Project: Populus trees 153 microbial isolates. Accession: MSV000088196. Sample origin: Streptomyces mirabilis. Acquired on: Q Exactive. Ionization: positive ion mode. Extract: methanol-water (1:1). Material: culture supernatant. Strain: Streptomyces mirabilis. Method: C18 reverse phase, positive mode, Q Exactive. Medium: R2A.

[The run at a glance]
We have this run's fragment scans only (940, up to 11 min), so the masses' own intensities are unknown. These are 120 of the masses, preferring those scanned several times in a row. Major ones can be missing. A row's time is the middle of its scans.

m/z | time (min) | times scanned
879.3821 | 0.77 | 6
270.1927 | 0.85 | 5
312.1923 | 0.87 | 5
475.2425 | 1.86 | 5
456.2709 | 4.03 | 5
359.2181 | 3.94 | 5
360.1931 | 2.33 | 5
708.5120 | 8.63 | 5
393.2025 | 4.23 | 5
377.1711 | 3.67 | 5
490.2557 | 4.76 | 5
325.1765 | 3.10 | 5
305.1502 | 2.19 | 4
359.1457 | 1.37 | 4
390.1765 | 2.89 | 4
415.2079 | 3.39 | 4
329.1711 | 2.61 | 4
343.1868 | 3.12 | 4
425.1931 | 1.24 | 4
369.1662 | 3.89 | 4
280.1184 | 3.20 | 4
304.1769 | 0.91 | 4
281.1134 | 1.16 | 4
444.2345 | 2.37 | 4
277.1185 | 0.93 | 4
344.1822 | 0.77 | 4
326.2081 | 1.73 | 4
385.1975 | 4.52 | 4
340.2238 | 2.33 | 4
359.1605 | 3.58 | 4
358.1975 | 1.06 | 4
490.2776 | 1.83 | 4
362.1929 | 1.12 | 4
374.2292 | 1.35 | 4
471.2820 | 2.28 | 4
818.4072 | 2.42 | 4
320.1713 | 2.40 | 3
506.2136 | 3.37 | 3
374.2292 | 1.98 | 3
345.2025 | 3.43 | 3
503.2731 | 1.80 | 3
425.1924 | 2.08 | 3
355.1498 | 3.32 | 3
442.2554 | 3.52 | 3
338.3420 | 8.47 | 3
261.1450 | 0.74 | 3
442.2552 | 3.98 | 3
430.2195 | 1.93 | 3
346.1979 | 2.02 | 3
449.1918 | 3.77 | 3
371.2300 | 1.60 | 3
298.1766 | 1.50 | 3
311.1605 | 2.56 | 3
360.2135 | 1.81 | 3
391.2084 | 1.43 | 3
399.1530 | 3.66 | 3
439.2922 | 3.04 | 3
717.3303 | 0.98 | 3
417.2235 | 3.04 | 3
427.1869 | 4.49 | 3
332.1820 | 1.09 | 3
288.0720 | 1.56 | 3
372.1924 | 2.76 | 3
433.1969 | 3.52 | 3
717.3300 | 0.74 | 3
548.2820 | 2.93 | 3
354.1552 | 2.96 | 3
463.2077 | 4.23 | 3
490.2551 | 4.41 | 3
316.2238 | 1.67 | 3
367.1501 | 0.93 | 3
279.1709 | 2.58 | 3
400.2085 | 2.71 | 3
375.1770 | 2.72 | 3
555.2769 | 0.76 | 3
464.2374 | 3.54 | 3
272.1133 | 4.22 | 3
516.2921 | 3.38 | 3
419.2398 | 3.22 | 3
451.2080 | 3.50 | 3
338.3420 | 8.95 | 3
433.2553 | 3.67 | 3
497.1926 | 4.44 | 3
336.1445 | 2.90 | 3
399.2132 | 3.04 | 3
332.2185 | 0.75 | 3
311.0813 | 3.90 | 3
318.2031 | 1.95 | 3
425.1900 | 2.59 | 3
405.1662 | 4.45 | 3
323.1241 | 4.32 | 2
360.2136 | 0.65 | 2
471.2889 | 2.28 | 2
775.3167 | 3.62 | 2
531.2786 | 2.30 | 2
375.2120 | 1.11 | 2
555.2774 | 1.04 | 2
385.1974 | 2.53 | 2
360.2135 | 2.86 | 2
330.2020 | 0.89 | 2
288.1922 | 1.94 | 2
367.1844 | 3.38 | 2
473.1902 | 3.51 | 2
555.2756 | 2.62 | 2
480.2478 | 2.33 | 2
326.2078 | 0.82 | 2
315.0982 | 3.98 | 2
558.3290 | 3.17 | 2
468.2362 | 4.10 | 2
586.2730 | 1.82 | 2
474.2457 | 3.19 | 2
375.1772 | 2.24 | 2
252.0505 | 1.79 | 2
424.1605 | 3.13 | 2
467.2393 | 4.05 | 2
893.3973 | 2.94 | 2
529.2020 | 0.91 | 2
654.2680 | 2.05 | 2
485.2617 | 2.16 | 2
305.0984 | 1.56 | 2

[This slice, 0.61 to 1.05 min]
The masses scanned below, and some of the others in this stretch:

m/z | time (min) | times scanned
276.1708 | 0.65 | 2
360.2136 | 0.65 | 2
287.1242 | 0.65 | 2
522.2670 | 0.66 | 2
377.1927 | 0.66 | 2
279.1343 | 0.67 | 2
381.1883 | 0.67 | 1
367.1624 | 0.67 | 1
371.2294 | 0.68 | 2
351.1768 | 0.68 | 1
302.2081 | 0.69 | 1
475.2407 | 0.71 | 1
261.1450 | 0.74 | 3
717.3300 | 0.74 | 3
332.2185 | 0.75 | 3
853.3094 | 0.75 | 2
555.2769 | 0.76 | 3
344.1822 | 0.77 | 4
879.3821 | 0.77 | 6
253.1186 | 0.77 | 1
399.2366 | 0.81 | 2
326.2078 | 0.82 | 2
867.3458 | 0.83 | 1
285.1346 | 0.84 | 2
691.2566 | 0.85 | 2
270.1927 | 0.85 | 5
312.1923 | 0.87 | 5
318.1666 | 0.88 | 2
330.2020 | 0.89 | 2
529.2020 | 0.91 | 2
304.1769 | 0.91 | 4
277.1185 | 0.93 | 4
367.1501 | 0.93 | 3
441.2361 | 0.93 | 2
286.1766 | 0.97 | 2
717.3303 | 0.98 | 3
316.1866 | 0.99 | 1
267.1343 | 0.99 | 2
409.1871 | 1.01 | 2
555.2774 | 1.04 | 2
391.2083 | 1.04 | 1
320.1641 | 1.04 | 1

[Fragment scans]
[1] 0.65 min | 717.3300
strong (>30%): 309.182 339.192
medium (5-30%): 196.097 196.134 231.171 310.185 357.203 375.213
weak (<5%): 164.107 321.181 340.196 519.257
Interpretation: Formula candidates: C29H53N2O18+ 0.30. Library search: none.

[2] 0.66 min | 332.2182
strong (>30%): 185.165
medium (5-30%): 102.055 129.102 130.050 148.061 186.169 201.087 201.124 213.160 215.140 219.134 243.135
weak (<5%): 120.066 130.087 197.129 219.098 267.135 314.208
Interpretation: C15H30N3O5+; most likely C15H29N3O5 as [M+H]+. No structure assigned.
Assigned peaks: 102.055 = C4H8NO2+ | 129.102 = C6H13N2O+ | 130.050 = C5H8NO3+ | 148.061 = C5H10NO4+ | 185.165 = C10H21N2O+ | 201.087 = C8H13N2O4+ | 201.124 = C9H17N2O3+ | 213.160 = C11H21N2O2+ | 215.140 = C10H19N2O3+ | 219.134 = C9H19N2O4+ | 243.135 = C11H19N2O4+

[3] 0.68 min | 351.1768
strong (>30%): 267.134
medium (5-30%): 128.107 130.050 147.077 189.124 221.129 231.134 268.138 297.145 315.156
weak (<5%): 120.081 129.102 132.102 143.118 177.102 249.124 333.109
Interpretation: C14H27N2O8+; most likely C14H26N2O8 as [M+H]+. No structure assigned.
Assigned peaks: 128.107 = C7H14NO+ | 130.050 = C5H8NO3+ | 143.118 = C7H15N2O+ | 147.077 = C5H11N2O3+ | 177.102 = C10H13N2O+ | 189.124 = C8H17N2O3+ | 221.129 = C12H17N2O2+ | 231.134 = C10H19N2O4+ | 267.134 = C13H19N2O4+ | 297.145 = C14H21N2O5+ | 315.156 = C14H23N2O6+

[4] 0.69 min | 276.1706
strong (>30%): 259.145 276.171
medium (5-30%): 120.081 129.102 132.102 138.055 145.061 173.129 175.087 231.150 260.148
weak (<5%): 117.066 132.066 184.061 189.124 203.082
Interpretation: Tentative composition C15H22N3O2+.
Possible structures for C15H21N3O2 [M+H]+ (probability): 3-(4-aminobutyl)-6-benzylpiperazine-2,5-dione, NCCCCC1NC(=O)C(Cc2ccccc2)NC1=O (0.28) | not listed (0.72)
Assigned peaks: 129.102 = C6H13N2O+ | 132.102 = C6H14NO2+ | 138.055 = C7H8NO2+ | 173.129 = C8H17N2O2+ | 175.087 = C10H11N2O+ | 203.082 = C11H11N2O2+ | 231.150 = C14H19N2O+ | 259.145 = C15H19N2O2+ | 276.171 = C15H22N3O2+ precursor

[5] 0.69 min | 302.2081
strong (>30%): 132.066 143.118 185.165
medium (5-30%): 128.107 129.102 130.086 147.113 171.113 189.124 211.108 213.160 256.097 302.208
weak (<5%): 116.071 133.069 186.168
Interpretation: C14H28N3O4+; most likely C14H27N3O4 as [M+H]+. No structure assigned.
Assigned peaks: 116.071 = C5H10NO2+ | 128.107 = C7H14NO+ | 129.102 = C6H13N2O+ | 130.086 = C6H12NO2+ | 132.066 = C5H10NO3+ | 143.118 = C7H15N2O+ | 147.113 = C6H15N2O2+ | 171.113 = C8H15N2O2+ | 185.165 = C10H21N2O+ | 189.124 = C8H17N2O3+ | 213.160 = C11H21N2O2+ | 302.208 = C14H28N3O4+ precursor

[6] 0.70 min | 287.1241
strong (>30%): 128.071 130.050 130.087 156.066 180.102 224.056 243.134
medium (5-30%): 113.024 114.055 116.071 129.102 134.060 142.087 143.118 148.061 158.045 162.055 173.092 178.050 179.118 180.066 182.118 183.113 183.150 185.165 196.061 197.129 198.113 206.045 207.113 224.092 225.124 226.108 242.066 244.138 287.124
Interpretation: Ion formula C12H19N2O6+; adduct and structure open. Class: Carboxylic acids and derivatives.
Assigned peaks: 113.024 = C5H5O3+ | 114.055 = C5H8NO2+ | 116.071 = C5H10NO2+ | 128.071 = C6H10NO2+ | 129.102 = C6H13N2O+ | 130.050 = C5H8NO3+ | 130.087 = C6H12NO2+ | 134.060 = C8H8NO+ | 142.087 = C7H12NO2+ | 143.118 = C7H15N2O+ | 148.061 = C5H10NO4+ | 156.066 = C7H10NO3+ | 158.045 = C6H8NO4+ | 162.055 = C9H8NO2+ | 173.092 = C7H13N2O3+ | 178.050 = C9H8NO3+ | 179.118 = C10H15N2O+ | 180.066 = C9H10NO3+ | 180.102 = C10H14NO2+ | 182.118 = C10H16NO2+ | 183.113 = C9H15N2O2+ | 196.061 = C9H10NO4+ | 197.129 = C10H17N2O2+ | 198.113 = C10H16NO3+ | 206.045 = C10H8NO4+ | 207.113 = C11H15N2O2+ | 224.056 = C10H10NO5+ | 224.092 = C11H14NO4+ | 225.124 = C11H17N2O3+ | 226.108 = C11H16NO4+ | 242.066 = C10H12NO6+ | 243.134 = C11H19N2O4+ | 287.124 = C12H19N2O6+ precursor

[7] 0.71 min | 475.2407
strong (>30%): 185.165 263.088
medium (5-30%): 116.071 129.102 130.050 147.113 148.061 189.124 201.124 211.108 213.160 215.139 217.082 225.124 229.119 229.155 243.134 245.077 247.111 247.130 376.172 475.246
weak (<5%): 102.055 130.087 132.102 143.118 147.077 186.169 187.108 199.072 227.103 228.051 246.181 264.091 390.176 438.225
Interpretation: C20H35N4O9+; most likely C20H34N4O9 as [M+H]+. No structure assigned. Class: Polypeptides.
Assigned peaks: 102.055 = C4H8NO2+ | 116.071 = C5H10NO2+ | 129.102 = C6H13N2O+ | 130.050 = C5H8NO3+ | 132.102 = C6H14NO2+ | 143.118 = C7H15N2O+ | 147.113 = C6H15N2O2+ | 148.061 = C5H10NO4+ | 185.165 = C10H21N2O+ | 189.124 = C8H17N2O3+ | 201.124 = C9H17N2O3+ | 211.108 = C10H15N2O3+ | 213.160 = C11H21N2O2+ | 215.139 = C10H19N2O3+ | 217.082 = C8H13N2O5+ | 225.124 = C11H17N2O3+ | 228.051 = C9H10NO6+ | 229.119 = C10H17N2O4+ | 229.155 = C11H21N2O3+ | 243.134 = C11H19N2O4+ | 245.077 = C9H13N2O6+ | 247.111 = C18H15O+ | 247.130 = C10H19N2O5+ | 263.088 = C9H15N2O7+ | 376.172 = C15H26N3O8+

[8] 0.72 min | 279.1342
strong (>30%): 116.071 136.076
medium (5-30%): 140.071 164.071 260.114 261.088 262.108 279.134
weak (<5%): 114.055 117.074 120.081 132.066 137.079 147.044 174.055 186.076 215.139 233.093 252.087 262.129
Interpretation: C14H19N2O4+; most likely C14H18N2O4 as [M+H]+. No structure assigned.
Possible structures for C14H18N2O4 [M+H]+ (probability): tyrosyl-proline, NC(Cc1ccc(O)cc1)C(=O)N1CCCC1C(=O)O (0.11) | not listed (0.89)
Assigned peaks: 116.071 = C5H10NO2+ | 136.076 = C8H10NO+ | 140.071 = C7H10NO2+ | 147.044 = C9H7O2+ | 164.071 = C9H10NO2+ | 174.055 = C10H8NO2+ | 262.108 = C14H16NO4+ | 279.134 = C14H19N2O4+ precursor

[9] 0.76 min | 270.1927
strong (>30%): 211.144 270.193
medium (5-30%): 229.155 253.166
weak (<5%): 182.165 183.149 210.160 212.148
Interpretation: C12H24N5O2+; most likely C12H23N5O2 as [M+H]+. No structure assigned. Class: Carboxylic acids and derivatives.
Possible structures for C12H23N5O2 [M+H]+ (probability): cyclo(L-Leu-Arg), CC(C)CC1NC(=O)C(CCCNC(=N)N)NC1=O (0.42) | CCC(C)C1NC(=O)C(CCCNC(=N)N)NC1=O (in silico) (0.04) | not listed (0.54)
Assigned peaks: 183.149 = C10H19N2O+ | 210.160 = C11H20N3O+ | 211.144 = C11H19N2O2+ | 253.166 = C12H21N4O2+ | 270.193 = C12H24N5O2+ precursor

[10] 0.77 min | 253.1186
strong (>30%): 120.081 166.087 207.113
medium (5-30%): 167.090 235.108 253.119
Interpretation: Formula C12H16N2O4, ion [M+H]+. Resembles Ser-phe (NC(CO)C(=O)NC(Cc1ccccc1)C(=O)O) but not peak for peak; possibly an isomer. (Carboxylic acids and derivatives).
Assigned peaks: 166.087 = C9H12NO2+ | 207.113 = C11H15N2O2+ | 235.108 = C12H15N2O3+ | 253.119 = C12H17N2O4+ precursor

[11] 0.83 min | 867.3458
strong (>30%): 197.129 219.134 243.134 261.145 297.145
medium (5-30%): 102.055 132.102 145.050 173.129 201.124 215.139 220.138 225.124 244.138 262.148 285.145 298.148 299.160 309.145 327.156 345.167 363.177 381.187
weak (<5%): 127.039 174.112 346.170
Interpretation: By mass alone: 173.129 C8H17N2O2+, 145.050 C6H9O4+, 132.102 C6H14NO2+, 102.055 C4H8NO2+. No formula scored well. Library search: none.

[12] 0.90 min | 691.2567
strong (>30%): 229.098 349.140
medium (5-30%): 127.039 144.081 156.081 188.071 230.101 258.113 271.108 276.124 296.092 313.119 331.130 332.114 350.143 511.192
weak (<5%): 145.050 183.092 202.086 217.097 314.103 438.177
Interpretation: C29H43N2O17+; most likely C29H42N2O17 as [M+H]+. No structure assigned.
Assigned peaks: 127.039 = C6H7O3+ | 144.081 = C10H10N+ | 145.050 = C6H9O4+ | 156.081 = C11H10N+ | 188.071 = C11H10NO2+ | 202.086 = C12H12NO2+ | 229.098 = C13H13N2O2+ | 258.113 = C15H16NO3+ | 271.108 = C15H15N2O3+ | 276.124 = C15H18NO4+ | 296.092 = C17H14NO4+ | 313.119 = C17H17N2O4+ | 331.130 = C17H19N2O5+ | 332.114 = C17H18NO6+ | 349.140 = C17H21N2O6+ | 511.192 = C23H31N2O11+

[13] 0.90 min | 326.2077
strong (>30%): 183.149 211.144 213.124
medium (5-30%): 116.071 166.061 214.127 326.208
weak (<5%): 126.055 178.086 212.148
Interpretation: C16H28N3O4+; most likely C16H27N3O4 as [M+H]+. No structure assigned. Class: Polypeptides.
Possible structures for C16H27N3O4 [M+H]+ (probability): Ile-Pro-Pro, CCC(C)C(N)C(=O)N1CCCC1C(=O)N1CCCC1C(=O)O (0.47) | Leu-Pro-Pro, CC(C)CC(N)C(=O)N1CCCC1C(=O)N1CCCC1C(=O)O (0.32) | not listed (0.21)
Assigned peaks: 116.071 = C5H10NO2+ | 166.061 = C7H8N3O2+ | 183.149 = C10H19N2O+ | 211.144 = C11H19N2O2+ | 213.124 = C10H17N2O3+ | 326.208 = C16H28N3O4+ precursor

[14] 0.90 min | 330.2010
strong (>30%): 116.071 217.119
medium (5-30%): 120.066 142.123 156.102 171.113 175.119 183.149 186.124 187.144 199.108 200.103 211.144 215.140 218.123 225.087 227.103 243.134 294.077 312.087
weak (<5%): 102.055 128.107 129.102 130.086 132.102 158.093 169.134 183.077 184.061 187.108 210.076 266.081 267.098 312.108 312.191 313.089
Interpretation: C15H28N3O5+; most likely C15H27N3O5 as [M+H]+. No structure assigned.
Possible structures for C15H27N3O5 [M+H]+ (probability): Ile-Pro-Thr, CCC(C)C(N)C(=O)N1CCCC1C(=O)NC(C(=O)O)C(C)O (0.24) | Leu-Pro-Thr, CC(C)CC(N)C(=O)N1CCCC1C(=O)NC(C(=O)O)C(C)O (0.08) | not listed (0.68)
Assigned peaks: 116.071 = C5H10NO2+ | 129.102 = C6H13N2O+ | 142.123 = C8H16NO+ | 156.102 = C8H14NO2+ | 158.093 = C6H12N3O2+ | 171.113 = C8H15N2O2+ | 183.077 = C8H11N2O3+ | 183.149 = C10H19N2O+ | 186.124 = C8H16N3O2+ | 187.108 = C8H15N2O3+ | 187.144 = C9H19N2O2+ | 199.108 = C9H15N2O3+ | 200.103 = C8H14N3O3+ | 211.144 = C11H19N2O2+ | 215.140 = C10H19N2O3+ | 217.119 = C9H17N2O4+ | 227.103 = C10H15N2O4+ | 243.134 = C11H19N2O4+ | 312.191 = C15H26N3O4+

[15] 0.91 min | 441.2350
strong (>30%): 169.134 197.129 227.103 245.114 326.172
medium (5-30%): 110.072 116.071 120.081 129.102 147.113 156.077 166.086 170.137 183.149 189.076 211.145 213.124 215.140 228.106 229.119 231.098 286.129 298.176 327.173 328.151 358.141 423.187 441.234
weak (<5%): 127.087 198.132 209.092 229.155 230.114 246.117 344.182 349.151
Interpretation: C20H33N4O7+; most likely C20H32N4O7 as [M+H]+. No structure assigned. Class: Polypeptides.
Possible structures for C20H32N4O7 [M+H]+ (probability): CC(C)C(NC(=O)C1CCCN1)C(=O)NC(CCC(=O)O)C(=O)N1CCCC1C(=O)O (in silico) (0.22) | not listed (0.78)
Assigned peaks: 110.072 = C5H8N3+ | 116.071 = C5H10NO2+ | 127.087 = C6H11N2O+ | 129.102 = C6H13N2O+ | 147.113 = C6H15N2O2+ | 156.077 = C6H10N3O2+ | 166.086 = C9H12NO2+ | 169.134 = C9H17N2O+ | 183.149 = C10H19N2O+ | 189.076 = C8H13O5+ | 197.129 = C10H17N2O2+ | 209.092 = C10H13N2O3+ | 211.145 = C11H19N2O2+ | 213.124 = C10H17N2O3+ | 215.140 = C10H19N2O3+ | 227.103 = C10H15N2O4+ | 229.119 = C10H17N2O4+ | 229.155 = C11H21N2O3+ | 231.098 = C9H15N2O5+ | 245.114 = C10H17N2O5+ | 286.129 = C13H20NO6+ | 298.176 = C14H24N3O4+ | 326.172 = C15H24N3O5+ | 328.151 = C14H22N3O6+ | 344.182 = C15H26N3O6+ | 441.234 = C20H33N4O7+ precursor

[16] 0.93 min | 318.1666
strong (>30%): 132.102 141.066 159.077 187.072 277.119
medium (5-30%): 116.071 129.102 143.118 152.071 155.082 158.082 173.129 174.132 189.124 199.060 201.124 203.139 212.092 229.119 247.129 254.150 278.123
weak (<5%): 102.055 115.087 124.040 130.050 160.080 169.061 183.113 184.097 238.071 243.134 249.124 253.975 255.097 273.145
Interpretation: C13H24N3O6+; most likely C13H23N3O6 as [M+H]+. No structure assigned.
Assigned peaks: 102.055 = C4H8NO2+ | 116.071 = C5H10NO2+ | 129.102 = C6H13N2O+ | 130.050 = C5H8NO3+ | 132.102 = C6H14NO2+ | 141.066 = C6H9N2O2+ | 143.118 = C7H15N2O+ | 152.071 = C8H10NO2+ | 155.082 = C7H11N2O2+ | 158.082 = C7H12NO3+ | 159.077 = C6H11N2O3+ | 173.129 = C8H17N2O2+ | 184.097 = C9H14NO3+ | 187.072 = C7H11N2O4+ | 189.124 = C8H17N2O3+ | 199.060 = C9H11O5+ | 201.124 = C9H17N2O3+ | 203.139 = C9H19N2O3+ | 212.092 = C10H14NO4+ | 229.119 = C10H17N2O4+ | 243.134 = C11H19N2O4+ | 247.129 = C10H19N2O5+ | 254.150 = C12H20N3O3+

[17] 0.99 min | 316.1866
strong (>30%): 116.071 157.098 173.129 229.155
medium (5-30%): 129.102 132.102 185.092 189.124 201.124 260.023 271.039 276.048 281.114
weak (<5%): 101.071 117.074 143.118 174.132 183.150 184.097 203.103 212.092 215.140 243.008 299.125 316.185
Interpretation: C14H26N3O5+; most likely C14H25N3O5 as [M+H]+. No structure assigned. Class: Carboxylic acids and derivatives.
Assigned peaks: 101.071 = C4H9N2O+ | 116.071 = C5H10NO2+ | 129.102 = C6H13N2O+ | 132.102 = C6H14NO2+ | 157.098 = C7H13N2O2+ | 173.129 = C8H17N2O2+ | 183.150 = C10H19N2O+ | 184.097 = C9H14NO3+ | 185.092 = C8H13N2O3+ | 189.124 = C8H17N2O3+ | 201.124 = C9H17N2O3+ | 203.103 = C8H15N2O4+ | 215.140 = C10H19N2O3+ | 229.155 = C11H21N2O3+ | 316.185 = C14H26N3O5+ precursor

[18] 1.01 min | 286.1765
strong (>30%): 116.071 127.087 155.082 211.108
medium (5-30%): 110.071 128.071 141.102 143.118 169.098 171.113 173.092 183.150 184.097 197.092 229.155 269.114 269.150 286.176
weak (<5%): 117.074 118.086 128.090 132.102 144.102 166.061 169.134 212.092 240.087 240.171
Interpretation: C13H24N3O4+; most likely C13H23N3O4 as [M+H]+. No structure assigned. Class: Polypeptides.
Possible structures for C13H23N3O4 [M+H]+ (probability): Gly-Pro-Ile, CCC(C)C(NC(=O)C1CCCN1C(=O)CN)C(=O)O (0.20) | Gly-Pro-Leu, CC(C)CC(NC(=O)C1CCCN1C(=O)CN)C(=O)O (0.17) | not listed (0.63)
Assigned peaks: 110.071 = C5H8N3+ | 116.071 = C5H10NO2+ | 127.087 = C6H11N2O+ | 128.071 = C6H10NO2+ | 141.102 = C7H13N2O+ | 143.118 = C7H15N2O+ | 155.082 = C7H11N2O2+ | 169.098 = C8H13N2O2+ | 169.134 = C9H17N2O+ | 171.113 = C8H15N2O2+ | 173.092 = C7H13N2O3+ | 183.150 = C10H19N2O+ | 184.097 = C9H14NO3+ | 197.092 = C9H13N2O3+ | 211.108 = C10H15N2O3+ | 212.092 = C10H14NO4+ | 229.155 = C11H21N2O3+ | 269.150 = C13H21N2O4+ | 286.176 = C13H24N3O4+ precursor

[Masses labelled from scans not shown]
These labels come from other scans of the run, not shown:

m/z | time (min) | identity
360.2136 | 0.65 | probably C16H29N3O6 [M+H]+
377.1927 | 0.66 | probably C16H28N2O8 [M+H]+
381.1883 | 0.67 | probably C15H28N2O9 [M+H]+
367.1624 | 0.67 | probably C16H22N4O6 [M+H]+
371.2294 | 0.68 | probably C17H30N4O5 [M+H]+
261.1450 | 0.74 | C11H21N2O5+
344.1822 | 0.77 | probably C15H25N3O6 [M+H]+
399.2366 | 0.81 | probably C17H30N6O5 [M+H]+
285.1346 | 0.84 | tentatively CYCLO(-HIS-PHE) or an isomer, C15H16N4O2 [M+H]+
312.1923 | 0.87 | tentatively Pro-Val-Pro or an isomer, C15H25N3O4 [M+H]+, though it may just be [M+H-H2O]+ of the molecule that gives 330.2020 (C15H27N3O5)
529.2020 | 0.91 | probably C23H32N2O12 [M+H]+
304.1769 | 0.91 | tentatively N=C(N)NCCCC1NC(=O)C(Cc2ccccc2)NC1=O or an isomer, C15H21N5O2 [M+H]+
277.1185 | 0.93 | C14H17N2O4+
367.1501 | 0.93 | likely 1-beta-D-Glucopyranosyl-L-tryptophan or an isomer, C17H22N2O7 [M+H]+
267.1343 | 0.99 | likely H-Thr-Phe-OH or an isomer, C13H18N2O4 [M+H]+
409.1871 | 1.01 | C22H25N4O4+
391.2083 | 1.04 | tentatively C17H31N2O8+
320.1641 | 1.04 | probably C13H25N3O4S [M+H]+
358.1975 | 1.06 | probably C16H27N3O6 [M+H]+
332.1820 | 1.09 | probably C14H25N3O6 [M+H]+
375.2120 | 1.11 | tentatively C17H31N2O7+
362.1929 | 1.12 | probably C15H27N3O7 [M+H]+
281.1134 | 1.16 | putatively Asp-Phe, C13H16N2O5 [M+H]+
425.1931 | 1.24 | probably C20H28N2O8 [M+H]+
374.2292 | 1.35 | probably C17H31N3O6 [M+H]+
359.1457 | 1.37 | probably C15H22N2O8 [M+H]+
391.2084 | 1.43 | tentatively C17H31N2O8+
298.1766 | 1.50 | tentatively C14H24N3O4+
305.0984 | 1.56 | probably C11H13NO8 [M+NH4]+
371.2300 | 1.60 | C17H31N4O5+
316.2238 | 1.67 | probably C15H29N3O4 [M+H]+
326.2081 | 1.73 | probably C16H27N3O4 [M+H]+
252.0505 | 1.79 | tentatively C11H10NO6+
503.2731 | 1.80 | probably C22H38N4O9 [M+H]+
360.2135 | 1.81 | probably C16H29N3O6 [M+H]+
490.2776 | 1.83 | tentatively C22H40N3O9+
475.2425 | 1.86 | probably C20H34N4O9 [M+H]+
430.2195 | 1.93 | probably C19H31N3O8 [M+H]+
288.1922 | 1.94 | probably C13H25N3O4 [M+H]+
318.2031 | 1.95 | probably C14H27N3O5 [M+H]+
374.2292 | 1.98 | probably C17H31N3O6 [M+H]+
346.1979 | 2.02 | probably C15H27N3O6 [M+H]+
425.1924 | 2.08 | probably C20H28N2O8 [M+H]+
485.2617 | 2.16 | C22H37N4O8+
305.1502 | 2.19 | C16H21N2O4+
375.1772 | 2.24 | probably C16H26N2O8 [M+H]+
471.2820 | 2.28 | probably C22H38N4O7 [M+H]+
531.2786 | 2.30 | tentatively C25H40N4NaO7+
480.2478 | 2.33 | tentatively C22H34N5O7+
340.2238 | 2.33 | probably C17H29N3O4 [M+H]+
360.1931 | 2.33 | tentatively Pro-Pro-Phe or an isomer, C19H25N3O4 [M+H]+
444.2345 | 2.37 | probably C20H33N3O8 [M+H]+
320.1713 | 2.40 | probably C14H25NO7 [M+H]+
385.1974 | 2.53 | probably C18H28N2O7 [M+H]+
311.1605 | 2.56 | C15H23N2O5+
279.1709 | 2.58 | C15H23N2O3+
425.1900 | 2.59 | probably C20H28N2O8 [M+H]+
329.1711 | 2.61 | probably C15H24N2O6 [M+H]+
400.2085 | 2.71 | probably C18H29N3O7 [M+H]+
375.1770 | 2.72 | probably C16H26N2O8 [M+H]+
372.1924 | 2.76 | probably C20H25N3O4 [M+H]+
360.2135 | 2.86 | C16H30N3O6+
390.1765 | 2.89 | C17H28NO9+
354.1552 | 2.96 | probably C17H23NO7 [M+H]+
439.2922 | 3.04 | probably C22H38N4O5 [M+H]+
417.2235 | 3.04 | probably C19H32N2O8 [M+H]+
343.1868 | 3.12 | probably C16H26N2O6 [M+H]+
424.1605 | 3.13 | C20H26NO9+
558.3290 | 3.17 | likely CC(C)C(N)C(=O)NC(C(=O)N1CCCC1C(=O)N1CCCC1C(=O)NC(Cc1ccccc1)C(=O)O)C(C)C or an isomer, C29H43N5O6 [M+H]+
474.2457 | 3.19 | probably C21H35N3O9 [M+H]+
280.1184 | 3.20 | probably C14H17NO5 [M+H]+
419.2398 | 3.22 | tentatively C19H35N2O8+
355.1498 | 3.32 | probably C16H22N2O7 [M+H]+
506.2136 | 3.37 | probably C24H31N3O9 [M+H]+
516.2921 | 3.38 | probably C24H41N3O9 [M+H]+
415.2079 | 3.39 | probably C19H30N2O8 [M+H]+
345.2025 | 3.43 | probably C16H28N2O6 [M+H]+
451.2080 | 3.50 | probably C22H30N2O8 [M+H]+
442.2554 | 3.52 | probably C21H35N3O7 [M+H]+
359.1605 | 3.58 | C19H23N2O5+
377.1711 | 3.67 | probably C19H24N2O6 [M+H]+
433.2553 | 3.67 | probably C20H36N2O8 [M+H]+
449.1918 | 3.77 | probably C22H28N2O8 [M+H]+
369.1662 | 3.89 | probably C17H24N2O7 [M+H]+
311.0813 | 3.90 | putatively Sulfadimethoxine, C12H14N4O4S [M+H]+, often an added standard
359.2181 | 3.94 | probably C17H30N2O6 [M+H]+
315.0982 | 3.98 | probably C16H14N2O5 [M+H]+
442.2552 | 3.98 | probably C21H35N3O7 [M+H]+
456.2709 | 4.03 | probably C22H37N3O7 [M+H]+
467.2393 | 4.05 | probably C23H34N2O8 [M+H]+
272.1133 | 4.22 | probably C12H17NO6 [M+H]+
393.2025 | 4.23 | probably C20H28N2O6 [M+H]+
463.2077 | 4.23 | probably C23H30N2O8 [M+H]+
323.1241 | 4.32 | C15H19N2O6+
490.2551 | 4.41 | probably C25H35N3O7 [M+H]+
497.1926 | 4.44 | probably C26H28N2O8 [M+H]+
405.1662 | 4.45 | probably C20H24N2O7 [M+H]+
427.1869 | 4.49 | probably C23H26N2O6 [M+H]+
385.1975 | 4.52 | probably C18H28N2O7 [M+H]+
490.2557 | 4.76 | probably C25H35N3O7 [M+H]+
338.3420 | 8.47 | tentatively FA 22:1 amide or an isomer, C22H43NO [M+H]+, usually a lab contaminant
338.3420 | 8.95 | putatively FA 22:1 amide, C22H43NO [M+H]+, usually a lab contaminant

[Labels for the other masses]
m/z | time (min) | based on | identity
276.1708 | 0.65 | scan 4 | tentatively C15H22N3O2+
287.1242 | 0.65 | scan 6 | C12H19N2O6+
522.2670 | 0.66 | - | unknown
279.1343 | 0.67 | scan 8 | probably C14H18N2O4 [M+H]+
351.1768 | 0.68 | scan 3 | probably C14H26N2O8 [M+H]+
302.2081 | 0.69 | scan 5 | probably C14H27N3O4 [M+H]+
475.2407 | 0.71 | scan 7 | probably C20H34N4O9 [M+H]+
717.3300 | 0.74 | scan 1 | unknown
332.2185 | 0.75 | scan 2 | probably C15H29N3O5 [M+H]+
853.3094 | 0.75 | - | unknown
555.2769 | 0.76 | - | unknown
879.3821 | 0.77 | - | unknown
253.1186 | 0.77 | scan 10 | tentatively Ser-phe or an isomer, C12H16N2O4 [M+H]+
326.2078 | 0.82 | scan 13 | probably C16H27N3O4 [M+H]+
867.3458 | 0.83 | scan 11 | unknown
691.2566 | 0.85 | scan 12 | probably C29H42N2O17 [M+H]+
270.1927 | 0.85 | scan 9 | probably C12H23N5O2 [M+H]+
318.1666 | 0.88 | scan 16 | probably C13H23N3O6 [M+H]+
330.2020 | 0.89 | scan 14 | probably C15H27N3O5 [M+H]+
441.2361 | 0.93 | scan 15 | probably C20H32N4O7 [M+H]+
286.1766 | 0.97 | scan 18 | probably C13H23N3O4 [M+H]+
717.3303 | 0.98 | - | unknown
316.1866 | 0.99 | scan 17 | probably C14H25N3O5 [M+H]+
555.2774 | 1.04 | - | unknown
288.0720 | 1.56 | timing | probably [M+H]+ of the molecule that gives 305.0984 (C11H13NO8)
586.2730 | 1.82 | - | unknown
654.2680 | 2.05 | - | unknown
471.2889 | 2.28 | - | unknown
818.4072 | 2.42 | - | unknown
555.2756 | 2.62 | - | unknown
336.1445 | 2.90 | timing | probably [M+H-H2O]+ of the molecule that gives 354.1552 (C17H23NO7)
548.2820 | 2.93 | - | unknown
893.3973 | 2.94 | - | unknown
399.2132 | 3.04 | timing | probably [M+H-H2O]+ of the molecule that gives 417.2235 (C19H32N2O8)
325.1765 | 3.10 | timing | probably [M+H-H2O]+ of the molecule that gives 343.1868 (C16H26N2O6)
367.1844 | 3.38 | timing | probably [M+Na]+ of the molecule that gives 345.2025 (C16H28N2O6)
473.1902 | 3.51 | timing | probably [M+Na]+ of the molecule that gives 451.2080 (C22H30N2O8)
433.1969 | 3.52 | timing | probably [M+H-H2O]+ of the molecule that gives 451.2080 (C22H30N2O8)
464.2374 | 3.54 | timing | probably [M+Na]+ of the molecule that gives 442.2554 (C21H35N3O7)
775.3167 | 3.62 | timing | probably [2M+Na]+ of the molecule that gives 377.1711 (C19H24N2O6)
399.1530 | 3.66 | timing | probably [M+Na]+ of the molecule that gives 377.1711 (C19H24N2O6)
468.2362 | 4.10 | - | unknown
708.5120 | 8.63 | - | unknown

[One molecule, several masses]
- At 1.56 min, 2 masses probably come from one molecule, C11H13NO8: 305.0984 [M+NH4]+ and 288.0720 [M+H]+.
- At 2.96 min, 2 masses probably come from one molecule, C17H23NO7: 354.1552 [M+H]+ and 336.1445 [M+H-H2O]+.
- At 3.04 min, 2 masses probably come from one molecule, C19H32N2O8: 417.2235 [M+H]+ and 399.2132 [M+H-H2O]+.
- At 3.12 min, 2 masses probably come from one molecule, C16H26N2O6: 343.1868 [M+H]+ and 325.1765 [M+H-H2O]+.
- At 3.43 min, 2 masses probably come from one molecule, C16H28N2O6: 345.2025 [M+H]+ and 367.1844 [M+Na]+.
- At 3.50 min, 3 masses probably come from one molecule, C22H30N2O8: 451.2080 [M+H]+, 473.1902 [M+Na]+ and 433.1969 [M+H-H2O]+.
- At 3.52 min, 2 masses probably come from one molecule, C21H35N3O7: 442.2554 [M+H]+ and 464.2374 [M+Na]+.
- At 3.67 min, 3 masses probably come from one molecule, C19H24N2O6: 377.1711 [M+H]+, 399.1530 [M+Na]+ and 775.3167 [2M+Na]+.